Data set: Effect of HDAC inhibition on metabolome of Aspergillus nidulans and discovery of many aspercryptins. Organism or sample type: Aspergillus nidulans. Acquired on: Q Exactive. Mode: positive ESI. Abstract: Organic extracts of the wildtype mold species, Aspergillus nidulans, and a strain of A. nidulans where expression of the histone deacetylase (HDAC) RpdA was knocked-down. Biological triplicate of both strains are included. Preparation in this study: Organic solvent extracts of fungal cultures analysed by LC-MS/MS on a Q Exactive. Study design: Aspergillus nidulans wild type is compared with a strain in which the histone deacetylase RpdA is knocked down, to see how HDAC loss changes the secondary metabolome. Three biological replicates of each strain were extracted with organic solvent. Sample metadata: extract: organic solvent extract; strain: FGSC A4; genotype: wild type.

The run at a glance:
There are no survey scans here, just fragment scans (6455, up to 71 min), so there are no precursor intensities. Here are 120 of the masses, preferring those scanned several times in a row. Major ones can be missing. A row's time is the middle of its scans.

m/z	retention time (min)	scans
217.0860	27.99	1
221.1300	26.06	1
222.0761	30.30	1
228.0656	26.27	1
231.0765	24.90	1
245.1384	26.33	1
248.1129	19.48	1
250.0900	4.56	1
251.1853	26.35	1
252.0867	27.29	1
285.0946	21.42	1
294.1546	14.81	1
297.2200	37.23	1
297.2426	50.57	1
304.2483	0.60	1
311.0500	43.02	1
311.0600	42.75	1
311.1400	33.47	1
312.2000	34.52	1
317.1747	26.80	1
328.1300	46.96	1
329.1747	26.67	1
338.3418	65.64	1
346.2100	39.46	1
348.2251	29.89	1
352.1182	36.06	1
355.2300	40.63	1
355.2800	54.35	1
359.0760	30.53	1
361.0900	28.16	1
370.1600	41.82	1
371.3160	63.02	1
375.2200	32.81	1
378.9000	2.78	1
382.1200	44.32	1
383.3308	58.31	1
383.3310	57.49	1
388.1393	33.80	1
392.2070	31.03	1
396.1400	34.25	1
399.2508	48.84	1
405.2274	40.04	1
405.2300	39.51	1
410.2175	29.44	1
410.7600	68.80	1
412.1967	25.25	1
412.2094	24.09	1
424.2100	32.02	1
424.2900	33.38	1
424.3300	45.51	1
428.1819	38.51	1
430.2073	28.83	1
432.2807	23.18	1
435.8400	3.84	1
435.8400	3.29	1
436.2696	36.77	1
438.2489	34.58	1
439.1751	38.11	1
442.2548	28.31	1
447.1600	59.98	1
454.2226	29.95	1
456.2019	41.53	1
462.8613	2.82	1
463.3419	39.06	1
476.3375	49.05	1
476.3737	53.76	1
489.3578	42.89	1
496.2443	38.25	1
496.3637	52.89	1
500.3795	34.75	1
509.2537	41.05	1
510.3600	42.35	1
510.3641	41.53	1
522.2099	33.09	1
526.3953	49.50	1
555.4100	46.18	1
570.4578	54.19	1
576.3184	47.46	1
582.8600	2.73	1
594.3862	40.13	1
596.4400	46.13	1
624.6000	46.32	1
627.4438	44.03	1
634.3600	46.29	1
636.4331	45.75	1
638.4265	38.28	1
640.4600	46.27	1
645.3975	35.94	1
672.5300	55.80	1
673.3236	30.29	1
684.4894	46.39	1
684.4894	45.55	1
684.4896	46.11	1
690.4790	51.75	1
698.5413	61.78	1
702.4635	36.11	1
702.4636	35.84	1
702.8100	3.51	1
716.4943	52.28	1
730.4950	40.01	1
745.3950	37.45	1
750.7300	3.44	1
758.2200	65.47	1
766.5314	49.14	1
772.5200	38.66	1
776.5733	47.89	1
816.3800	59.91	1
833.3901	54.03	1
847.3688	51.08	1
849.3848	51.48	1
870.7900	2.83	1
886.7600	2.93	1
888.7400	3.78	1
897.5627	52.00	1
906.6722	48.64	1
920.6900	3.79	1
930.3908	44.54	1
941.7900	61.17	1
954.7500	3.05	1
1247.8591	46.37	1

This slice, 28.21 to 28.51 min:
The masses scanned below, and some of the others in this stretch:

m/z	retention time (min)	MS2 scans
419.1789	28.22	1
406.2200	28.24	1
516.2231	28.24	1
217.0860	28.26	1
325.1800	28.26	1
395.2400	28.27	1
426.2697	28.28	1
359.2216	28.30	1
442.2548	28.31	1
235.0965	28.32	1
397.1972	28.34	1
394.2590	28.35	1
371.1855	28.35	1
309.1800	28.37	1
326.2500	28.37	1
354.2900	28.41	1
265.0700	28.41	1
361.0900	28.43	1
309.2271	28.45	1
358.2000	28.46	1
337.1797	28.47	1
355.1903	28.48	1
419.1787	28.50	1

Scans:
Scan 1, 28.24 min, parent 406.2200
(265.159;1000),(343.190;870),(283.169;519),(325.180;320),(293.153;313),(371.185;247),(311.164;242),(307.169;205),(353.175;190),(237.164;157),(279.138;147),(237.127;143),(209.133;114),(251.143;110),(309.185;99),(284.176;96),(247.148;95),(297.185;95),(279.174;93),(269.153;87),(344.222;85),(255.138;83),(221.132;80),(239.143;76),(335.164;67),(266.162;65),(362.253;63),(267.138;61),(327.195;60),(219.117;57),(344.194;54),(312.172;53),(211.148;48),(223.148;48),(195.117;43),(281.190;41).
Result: Likely formula C22H28O6 ([M+NH4]+, ion C22H32NO6+).

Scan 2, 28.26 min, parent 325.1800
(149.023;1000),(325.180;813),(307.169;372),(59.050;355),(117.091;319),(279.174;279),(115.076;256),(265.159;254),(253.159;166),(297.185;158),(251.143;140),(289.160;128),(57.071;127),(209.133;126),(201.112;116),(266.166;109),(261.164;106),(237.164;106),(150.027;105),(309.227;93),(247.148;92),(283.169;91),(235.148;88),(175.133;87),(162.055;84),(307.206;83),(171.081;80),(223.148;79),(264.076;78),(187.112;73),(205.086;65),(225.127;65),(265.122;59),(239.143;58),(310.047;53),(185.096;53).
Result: The ion is C21H25O3+.

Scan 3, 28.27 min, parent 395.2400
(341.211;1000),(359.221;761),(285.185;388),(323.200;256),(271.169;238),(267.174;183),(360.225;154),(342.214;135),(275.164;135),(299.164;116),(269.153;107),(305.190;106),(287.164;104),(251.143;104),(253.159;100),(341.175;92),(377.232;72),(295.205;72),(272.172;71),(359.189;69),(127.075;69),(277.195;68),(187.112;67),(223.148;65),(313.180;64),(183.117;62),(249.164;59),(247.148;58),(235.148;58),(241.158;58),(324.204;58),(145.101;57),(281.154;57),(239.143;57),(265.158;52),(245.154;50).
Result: Fragment formulas: 271.169 C18H23O2+, 267.174 C19H23O+. Tentative composition C20H36NaO6+.

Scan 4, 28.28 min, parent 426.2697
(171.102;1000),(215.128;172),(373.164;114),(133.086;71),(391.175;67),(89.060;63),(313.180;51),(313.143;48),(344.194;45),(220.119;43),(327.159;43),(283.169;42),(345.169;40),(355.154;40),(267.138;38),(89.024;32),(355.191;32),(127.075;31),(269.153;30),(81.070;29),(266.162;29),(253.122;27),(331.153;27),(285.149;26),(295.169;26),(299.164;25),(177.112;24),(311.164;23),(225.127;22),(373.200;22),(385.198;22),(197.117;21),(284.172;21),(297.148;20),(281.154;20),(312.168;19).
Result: Tentative composition C19H40NO9+. The call may need more than this one scan.

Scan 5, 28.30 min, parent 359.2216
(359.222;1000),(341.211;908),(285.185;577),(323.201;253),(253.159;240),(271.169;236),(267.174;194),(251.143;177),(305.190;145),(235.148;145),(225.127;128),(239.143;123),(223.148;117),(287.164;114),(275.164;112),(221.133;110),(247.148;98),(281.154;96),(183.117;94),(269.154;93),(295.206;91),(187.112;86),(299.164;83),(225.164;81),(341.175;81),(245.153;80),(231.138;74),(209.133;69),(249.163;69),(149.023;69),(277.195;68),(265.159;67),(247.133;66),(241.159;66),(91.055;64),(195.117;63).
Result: The ion is C22H31O4+.

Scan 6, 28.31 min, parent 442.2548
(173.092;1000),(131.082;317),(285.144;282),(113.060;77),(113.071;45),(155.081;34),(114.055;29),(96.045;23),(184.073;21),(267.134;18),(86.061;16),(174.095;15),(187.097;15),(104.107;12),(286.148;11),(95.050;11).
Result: Tentative formulas, best first: C21H36N3O7+, score 0.55. If right, neutral C21H35N3O7, [M+H]+. By mass alone: 173.092 C7H13N2O3+, 131.082 C5H11N2O2+, 113.060 C6H9O2+.

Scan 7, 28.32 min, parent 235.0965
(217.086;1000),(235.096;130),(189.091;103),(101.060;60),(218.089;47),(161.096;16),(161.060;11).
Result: Likely formula C13H14O4 ([M+H]+, ion C13H15O4+).

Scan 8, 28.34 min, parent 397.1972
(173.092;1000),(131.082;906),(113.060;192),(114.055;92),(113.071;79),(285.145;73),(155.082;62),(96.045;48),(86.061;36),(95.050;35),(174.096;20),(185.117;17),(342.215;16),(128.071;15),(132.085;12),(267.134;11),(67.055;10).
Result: Tentative formulas, best first: C19H29N2O7+, score 0.74. By mass alone: 173.092 C7H13N2O3+, 131.082 C5H11N2O2+, 114.055 C5H8NO2+, 113.071 C5H9N2O+, 113.060 C6H9O2+.

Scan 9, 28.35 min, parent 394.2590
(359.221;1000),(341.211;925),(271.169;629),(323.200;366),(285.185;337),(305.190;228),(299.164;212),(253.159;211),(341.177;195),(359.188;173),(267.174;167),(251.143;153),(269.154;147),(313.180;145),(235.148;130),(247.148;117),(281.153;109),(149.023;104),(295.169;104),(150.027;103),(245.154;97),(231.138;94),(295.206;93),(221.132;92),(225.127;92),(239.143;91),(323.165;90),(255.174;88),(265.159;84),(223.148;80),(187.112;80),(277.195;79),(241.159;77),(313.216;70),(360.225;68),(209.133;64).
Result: Assigned ions: 359.221 C22H31O4+, 341.211 C22H29O3+, 323.200 C22H27O2+, 285.185 C19H25O2+. Likely formula C22H32O5 ([M+NH4]+, ion C22H36NO5+).

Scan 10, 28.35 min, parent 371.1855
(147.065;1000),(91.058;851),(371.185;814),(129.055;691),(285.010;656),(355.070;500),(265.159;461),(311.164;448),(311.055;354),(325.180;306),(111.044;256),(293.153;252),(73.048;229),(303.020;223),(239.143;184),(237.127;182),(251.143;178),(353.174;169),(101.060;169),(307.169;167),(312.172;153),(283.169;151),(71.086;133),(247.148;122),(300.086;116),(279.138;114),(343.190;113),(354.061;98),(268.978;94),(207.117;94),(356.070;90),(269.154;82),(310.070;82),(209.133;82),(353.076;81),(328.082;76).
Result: Peaks explained: 325.180 C21H25O3+, 311.164 C20H23O3+, 265.159 C19H21O+, 147.065 C6H11O4+, 129.055 C6H9O3+, 111.044 C6H7O2+. The ion is C22H27O5+.

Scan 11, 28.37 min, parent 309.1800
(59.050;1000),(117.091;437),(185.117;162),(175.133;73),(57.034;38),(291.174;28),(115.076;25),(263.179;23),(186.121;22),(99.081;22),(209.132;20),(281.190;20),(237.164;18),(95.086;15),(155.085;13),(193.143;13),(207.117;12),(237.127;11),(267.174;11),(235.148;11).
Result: Tentative formulas, best first: C16H25N2O4+, score 0.21. By mass alone: 117.091 C6H13O2+, 59.050 C3H7O+.

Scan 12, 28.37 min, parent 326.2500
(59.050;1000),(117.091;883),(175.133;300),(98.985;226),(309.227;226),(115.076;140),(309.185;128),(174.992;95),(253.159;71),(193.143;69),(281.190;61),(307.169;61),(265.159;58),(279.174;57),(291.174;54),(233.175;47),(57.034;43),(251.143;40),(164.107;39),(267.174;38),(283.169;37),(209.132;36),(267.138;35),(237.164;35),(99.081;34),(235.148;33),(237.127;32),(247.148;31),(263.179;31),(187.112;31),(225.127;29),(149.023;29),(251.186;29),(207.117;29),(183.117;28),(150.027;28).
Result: By mass alone: 117.091 C6H13O2+, 115.076 C6H11O2+, 59.050 C3H7O+.

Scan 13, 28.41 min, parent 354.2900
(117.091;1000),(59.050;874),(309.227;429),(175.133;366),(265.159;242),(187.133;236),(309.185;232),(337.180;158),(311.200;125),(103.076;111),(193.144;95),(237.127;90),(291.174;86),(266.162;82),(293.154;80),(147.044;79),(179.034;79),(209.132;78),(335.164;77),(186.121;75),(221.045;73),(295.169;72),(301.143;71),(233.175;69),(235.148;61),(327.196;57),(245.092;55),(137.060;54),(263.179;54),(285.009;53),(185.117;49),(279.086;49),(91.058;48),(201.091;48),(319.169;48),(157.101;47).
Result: By mass alone: 117.091 C6H13O2+, 103.076 C5H11O2+, 59.050 C3H7O+.

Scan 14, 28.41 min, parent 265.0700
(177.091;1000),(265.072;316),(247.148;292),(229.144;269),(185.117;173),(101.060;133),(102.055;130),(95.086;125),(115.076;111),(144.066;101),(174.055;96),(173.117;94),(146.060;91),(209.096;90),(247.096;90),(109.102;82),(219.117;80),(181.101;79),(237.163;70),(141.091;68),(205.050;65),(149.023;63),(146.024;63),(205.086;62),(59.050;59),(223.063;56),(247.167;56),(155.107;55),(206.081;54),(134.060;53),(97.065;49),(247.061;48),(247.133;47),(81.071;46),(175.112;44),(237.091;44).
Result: By mass alone: 144.066 C6H10NO3+, 115.076 C6H11O2+, 102.055 C4H8NO2+, 101.060 C5H9O2+, 95.086 C7H11+.

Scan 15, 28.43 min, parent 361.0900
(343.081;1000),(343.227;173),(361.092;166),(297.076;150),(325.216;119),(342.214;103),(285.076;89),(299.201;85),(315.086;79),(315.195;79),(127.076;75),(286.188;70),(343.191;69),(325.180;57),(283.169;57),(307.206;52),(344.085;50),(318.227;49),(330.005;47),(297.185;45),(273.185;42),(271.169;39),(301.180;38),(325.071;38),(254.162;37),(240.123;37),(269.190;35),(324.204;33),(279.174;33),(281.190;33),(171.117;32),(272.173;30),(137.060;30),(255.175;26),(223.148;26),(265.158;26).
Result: Peaks explained: 343.081 C18H15O7+, 315.086 C17H15O6+, 297.076 C17H13O5+, 285.076 C16H13O5+, 127.076 C7H11O2+. Likely formula C18H16O8 ([M+H]+, ion C18H17O8+).
Candidates for C18H16O8 [M+H]+, with the chance of each:
  versiconol, O=C1c2cc(O)cc(O)c2C(=O)c2c1cc(O)c(C(CO)CCO)c2O 0.13
  Cc1cc(O)c(C=O)c2c1COc1c(CO)c(O)c3c(c1O2)C(O)OC3 0.08
  something else 0.79

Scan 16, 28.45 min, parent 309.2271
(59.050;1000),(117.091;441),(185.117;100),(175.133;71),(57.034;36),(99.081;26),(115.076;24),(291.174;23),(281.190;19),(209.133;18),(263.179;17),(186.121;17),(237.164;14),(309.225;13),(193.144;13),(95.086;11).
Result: The ion is C15H33O6+. Class: Organooxygen compounds.

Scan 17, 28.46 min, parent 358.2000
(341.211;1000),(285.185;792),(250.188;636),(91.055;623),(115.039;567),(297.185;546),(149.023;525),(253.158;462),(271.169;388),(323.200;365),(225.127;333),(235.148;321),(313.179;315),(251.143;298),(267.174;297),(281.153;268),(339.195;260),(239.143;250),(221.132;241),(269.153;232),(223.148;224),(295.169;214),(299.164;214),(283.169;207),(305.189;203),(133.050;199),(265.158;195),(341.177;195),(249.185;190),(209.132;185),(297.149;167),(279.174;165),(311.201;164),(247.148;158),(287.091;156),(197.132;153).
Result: Likely formula C21H24O4 ([M+NH4]+, ion C21H28NO4+). This scan alone may not settle the call.

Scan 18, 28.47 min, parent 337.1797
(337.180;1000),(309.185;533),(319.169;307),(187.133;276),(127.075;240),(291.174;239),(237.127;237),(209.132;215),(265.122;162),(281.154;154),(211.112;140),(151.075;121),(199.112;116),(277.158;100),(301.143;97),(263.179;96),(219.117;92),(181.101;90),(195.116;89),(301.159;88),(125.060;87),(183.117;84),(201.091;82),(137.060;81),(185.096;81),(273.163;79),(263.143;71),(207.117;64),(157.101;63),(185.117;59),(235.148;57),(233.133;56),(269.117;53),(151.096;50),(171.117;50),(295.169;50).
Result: Assigned product ions: 319.169 C22H23O2+, 309.185 C21H25O2+, 187.133 C10H19O3+, 127.075 C7H11O2+. The ion is C22H25O3+.

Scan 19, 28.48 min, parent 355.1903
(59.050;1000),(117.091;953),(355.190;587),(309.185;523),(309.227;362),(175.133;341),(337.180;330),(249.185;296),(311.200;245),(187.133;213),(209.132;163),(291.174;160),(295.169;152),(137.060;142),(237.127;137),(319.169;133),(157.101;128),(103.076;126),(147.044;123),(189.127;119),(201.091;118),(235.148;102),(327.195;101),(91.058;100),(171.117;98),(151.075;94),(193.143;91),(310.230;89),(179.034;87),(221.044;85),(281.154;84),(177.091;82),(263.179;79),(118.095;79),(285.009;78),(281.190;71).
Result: Fragment formulas: 337.180 C22H25O3+, 311.200 C21H27O2+, 309.185 C21H25O2+, 175.133 C9H19O3+, 117.091 C6H13O2+, 59.050 C3H7O+. The ion is C22H27O4+.

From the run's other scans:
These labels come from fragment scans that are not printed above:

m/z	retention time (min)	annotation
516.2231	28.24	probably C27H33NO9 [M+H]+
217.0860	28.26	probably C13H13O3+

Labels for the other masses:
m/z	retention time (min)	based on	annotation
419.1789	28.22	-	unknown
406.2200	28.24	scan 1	probably C22H28O6 [M+NH4]+
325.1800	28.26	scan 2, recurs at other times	C21H25O3+ (perhaps background, or a peak's tail)
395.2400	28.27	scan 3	tentatively C20H36NaO6+
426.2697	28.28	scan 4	tentatively C19H40NO9+
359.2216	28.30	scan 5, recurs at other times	C22H31O4+ (perhaps background, or a peak's tail)
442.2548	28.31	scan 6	unknown
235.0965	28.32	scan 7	probably C13H14O4 [M+H]+
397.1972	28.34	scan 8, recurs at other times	unknown (perhaps background, or a peak's tail)
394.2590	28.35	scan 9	probably C22H32O5 [M+NH4]+
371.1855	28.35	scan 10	C22H27O5+
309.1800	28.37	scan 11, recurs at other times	unknown (perhaps background, or a peak's tail)
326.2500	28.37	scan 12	unknown
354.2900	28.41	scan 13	unknown
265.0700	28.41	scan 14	unknown
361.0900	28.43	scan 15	probably C18H16O8 [M+H]+
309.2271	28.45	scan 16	C15H33O6+
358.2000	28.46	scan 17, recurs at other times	probably C21H24O4 [M+NH4]+ (perhaps background, or a peak's tail)
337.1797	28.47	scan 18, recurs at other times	C22H25O3+ (perhaps background, or a peak's tail)
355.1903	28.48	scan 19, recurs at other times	C22H27O4+ (perhaps background, or a peak's tail)
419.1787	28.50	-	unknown